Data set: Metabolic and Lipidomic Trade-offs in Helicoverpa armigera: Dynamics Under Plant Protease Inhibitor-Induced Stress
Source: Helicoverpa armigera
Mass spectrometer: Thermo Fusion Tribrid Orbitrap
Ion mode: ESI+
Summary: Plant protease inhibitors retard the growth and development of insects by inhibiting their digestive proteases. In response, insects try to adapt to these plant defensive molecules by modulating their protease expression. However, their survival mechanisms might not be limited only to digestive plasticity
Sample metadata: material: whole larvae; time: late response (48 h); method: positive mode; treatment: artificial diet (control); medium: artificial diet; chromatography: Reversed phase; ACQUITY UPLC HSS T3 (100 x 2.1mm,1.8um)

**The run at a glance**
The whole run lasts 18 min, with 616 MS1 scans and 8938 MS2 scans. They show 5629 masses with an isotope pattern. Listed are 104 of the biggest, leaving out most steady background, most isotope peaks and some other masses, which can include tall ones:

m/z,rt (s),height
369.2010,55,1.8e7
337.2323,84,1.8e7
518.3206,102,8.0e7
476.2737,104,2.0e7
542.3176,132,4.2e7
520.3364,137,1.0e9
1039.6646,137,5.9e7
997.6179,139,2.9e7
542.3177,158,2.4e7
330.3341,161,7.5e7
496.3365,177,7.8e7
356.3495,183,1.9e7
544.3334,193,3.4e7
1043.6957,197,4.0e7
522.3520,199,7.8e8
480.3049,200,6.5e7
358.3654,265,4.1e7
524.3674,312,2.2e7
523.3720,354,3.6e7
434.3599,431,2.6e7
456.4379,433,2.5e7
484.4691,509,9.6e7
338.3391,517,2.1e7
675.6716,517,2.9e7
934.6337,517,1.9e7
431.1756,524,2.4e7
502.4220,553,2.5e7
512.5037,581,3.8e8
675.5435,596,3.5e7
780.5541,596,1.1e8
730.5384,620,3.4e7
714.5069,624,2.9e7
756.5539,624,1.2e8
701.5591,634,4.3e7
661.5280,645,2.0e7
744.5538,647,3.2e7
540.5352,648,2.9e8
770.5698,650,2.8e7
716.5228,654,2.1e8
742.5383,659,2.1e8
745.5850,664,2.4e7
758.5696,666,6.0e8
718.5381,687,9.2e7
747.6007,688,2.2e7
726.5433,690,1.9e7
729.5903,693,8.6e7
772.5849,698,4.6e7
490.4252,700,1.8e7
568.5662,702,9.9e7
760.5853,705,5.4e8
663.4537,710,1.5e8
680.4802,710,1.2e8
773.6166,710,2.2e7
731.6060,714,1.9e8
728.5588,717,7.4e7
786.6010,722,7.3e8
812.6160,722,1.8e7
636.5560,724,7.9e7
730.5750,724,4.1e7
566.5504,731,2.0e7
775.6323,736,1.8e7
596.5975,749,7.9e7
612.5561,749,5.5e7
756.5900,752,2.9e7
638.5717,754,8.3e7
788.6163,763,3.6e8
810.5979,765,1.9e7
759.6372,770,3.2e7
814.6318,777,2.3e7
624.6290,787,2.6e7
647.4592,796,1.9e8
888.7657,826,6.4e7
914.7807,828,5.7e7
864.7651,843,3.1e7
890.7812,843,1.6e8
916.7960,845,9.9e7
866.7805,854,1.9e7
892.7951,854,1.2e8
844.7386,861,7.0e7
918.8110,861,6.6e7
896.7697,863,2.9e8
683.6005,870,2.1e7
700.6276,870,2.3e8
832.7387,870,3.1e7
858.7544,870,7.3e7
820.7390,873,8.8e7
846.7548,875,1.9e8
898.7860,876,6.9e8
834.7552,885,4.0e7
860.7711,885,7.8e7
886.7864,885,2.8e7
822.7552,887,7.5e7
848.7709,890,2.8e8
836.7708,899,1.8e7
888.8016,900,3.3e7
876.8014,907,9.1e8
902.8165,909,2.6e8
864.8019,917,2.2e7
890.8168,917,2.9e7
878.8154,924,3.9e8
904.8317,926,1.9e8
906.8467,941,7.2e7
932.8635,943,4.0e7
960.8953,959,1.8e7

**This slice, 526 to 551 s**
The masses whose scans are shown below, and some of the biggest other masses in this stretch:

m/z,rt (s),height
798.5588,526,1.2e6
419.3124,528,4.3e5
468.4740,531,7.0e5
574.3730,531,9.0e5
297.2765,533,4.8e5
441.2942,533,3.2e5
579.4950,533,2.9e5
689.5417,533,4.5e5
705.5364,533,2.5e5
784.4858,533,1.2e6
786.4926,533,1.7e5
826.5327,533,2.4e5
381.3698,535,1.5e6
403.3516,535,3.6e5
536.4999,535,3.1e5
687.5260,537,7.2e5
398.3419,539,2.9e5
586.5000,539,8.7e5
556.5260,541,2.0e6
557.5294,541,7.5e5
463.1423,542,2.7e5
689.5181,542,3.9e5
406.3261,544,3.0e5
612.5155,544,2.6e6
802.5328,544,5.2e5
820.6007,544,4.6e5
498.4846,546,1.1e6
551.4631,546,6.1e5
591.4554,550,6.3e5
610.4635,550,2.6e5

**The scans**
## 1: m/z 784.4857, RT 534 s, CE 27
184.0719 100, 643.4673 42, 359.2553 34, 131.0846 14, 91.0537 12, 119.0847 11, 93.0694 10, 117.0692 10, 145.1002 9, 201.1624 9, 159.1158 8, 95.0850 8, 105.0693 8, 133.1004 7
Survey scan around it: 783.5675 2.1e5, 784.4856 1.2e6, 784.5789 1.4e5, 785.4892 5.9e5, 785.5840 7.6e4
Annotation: Composition C45H71NO8P+; not identified further. Estimated probability 0.99.

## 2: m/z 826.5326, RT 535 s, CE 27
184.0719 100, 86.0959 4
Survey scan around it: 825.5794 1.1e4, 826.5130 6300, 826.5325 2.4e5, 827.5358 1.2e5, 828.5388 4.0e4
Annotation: Lipid PC 40:10 (C48H76NO8P, [M+H]+); chains and positions are not fixed. Estimated probability 0.99.

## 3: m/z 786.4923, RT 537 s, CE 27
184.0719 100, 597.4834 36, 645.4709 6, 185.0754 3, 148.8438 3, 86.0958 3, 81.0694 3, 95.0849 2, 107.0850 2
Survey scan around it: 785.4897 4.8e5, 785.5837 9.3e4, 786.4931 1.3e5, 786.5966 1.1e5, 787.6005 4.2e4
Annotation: Tentative composition C45H71NO8P+. The selected precursor is its M+2 isotope peak. Estimated probability 0.52. The spectrum may be mixed.

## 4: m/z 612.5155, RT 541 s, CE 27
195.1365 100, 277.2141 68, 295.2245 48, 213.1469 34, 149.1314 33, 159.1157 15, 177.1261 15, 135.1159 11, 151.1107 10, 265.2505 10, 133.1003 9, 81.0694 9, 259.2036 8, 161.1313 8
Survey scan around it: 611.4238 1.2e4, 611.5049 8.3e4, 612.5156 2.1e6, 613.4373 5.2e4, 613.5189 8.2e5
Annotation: Likely formula C36H66O6 ([M+NH4]+, ion C36H70NO6+). Estimated probability 0.74. Class: Fatty Acyls.

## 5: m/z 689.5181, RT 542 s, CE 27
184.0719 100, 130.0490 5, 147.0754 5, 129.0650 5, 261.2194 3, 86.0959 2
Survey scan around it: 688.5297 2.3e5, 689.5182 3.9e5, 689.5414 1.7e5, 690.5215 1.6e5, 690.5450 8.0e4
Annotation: Likely formula C37H70NO7P ([M+NH4]+, ion C37H74N2O7P+). A better scan would help confirm this. Estimated probability 0.70.

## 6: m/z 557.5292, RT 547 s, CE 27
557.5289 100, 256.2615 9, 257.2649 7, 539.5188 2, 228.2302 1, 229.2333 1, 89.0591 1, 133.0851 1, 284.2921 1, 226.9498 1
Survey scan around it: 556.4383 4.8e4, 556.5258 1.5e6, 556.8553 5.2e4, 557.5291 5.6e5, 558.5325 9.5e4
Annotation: Neutral losses: H2O to 539.5188. A weak lead: Cer 34:0;O3, C34H69NO4, [M+H]+. The selected precursor is its M+1 isotope peak. Estimated probability 0.58.

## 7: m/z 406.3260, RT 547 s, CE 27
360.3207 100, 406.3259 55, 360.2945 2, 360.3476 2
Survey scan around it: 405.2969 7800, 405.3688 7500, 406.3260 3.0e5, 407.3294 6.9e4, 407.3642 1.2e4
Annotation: Neutral losses: CH2O2 to 360.3207. Tentative composition C23H45NNaO3+. A better scan would help confirm this. Estimated probability 0.90.
Ranked candidates for C23H45NO3 [M+Na]+: Serinolamide A, CCCCCCCCCCCCCC=CCCC(=O)N(C)C(CO)COC (0.18) | 11-(dodecanoylamino)undecanoic acid, CCCCCCCCCCCC(=O)NCCCCCCCCCCC(=O)O (0.03) | none of these (0.79)

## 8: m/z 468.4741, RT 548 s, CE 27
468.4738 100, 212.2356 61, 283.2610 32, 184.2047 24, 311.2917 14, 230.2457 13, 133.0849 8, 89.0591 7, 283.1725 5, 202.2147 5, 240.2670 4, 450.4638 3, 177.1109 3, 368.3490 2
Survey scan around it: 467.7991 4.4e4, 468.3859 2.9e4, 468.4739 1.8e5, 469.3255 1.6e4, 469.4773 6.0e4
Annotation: Tentative composition C30H62NO2+. Estimated probability 0.81.

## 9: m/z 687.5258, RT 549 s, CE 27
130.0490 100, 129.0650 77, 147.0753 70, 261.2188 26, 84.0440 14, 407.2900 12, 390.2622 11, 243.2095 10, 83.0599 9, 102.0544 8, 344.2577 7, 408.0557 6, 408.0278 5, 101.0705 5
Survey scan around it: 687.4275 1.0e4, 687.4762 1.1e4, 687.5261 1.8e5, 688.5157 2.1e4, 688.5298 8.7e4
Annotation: Tentatively CCCCCC=CCC=CCCCCCCCC(=O)OC(C)CCCC=CCC=CCCCCCCCC(=O)NC(CCC(N)=O)C(=O)O or a related isomer (C41H70N2O6, [M+H]+). Estimated probability 0.52.
Ranked candidates for C41H70N2O6 [M+H]+: CCCCCC=CCC=CCCCCCCCC(=O)OC(C)CCCC=CCC=CCCCCCCCC(=O)NC(CCC(N)=O)C(=O)O (0.28) | CCCCCC=CCC=CCCCCCCCC(=O)OC(C=CCC=CCCCCC)CCCCCCC(=O)NC(CCC(N)=O)C(=O)O (in silico) (0.04) | none of these (0.68)

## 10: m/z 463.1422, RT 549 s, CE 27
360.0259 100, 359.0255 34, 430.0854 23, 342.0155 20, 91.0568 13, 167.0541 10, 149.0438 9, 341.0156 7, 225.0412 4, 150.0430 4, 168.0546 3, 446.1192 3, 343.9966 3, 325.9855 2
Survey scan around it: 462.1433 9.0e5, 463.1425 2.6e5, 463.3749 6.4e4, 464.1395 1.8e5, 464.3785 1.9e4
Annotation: Likely siloxane background ion. A better scan would help confirm this. Estimated probability 0.93.

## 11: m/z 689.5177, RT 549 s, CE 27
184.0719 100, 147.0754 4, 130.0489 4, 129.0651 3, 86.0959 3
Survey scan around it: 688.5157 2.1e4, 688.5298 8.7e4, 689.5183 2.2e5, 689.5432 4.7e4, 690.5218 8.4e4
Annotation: Likely formula C37H70NO7P ([M+NH4]+, ion C37H74N2O7P+). A better scan would help confirm this. Estimated probability 0.70.

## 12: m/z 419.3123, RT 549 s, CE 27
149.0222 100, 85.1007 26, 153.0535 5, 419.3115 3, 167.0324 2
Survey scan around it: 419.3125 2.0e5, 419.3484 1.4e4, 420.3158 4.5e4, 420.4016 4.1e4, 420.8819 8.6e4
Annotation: Likely formula C26H42O4 ([M+H]+, ion C26H43O4+). A better scan would help confirm this. Estimated probability 0.82.

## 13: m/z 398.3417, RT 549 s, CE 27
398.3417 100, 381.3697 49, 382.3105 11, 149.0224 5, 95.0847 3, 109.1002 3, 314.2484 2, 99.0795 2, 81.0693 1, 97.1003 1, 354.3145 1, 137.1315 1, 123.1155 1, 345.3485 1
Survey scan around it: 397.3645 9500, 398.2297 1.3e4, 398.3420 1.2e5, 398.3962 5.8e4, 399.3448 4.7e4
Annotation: Fragments with one fitting formula: 109.1002 C8H13+, 95.0847 C7H11+.

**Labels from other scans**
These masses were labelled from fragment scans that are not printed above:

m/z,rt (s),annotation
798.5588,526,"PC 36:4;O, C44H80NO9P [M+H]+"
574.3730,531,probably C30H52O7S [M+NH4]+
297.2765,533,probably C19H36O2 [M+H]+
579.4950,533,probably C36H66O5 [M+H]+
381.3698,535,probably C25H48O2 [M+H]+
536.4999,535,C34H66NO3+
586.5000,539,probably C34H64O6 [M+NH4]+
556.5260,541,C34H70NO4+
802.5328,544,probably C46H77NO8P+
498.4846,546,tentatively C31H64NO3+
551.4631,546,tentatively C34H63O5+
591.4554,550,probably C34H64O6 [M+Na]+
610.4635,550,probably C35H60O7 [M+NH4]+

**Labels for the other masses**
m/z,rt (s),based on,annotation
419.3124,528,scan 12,probably C26H42O4 [M+H]+
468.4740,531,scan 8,tentatively C30H62NO2+
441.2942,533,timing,probably [M+Na]+ of the molecule that gives 419.3124 (C26H42O4)
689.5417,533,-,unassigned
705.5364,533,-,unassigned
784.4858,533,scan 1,C45H71NO8P+
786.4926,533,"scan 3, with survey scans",probably an isotope peak of 784.4858
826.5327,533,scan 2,"PC 40:10, C48H76NO8P [M+H]+"
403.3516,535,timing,probably [M+Na]+ of the molecule that gives 381.3698 (C25H48O2)
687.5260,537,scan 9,"tentatively CCCCCC=CCC=CCCCCCCCC(=O)OC(C)CCCC=CCC=CCCCCCCCC(=O)NC(CCC(N)=O)C(=O)O or an isomer, C41H70N2O6 [M+H]+"
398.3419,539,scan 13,unassigned
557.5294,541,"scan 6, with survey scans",probably an isotope peak of 556.5260
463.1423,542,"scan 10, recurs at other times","probably a siloxane background ion (perhaps background, or a peak's tail)"
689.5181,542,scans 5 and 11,probably C37H70NO7P [M+NH4]+
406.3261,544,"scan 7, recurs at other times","tentatively C23H45NNaO3+ (perhaps background, or a peak's tail)"
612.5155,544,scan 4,probably C36H66O6 [M+NH4]+
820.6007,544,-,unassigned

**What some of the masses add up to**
- At 528 s, 2 masses probably come from one molecule, C26H42O4: 419.3124 [M+H]+ and 441.2942 [M+Na]+.
- At 535 s, 2 masses probably come from one molecule, C25H48O2: 381.3698 [M+H]+ and 403.3516 [M+Na]+.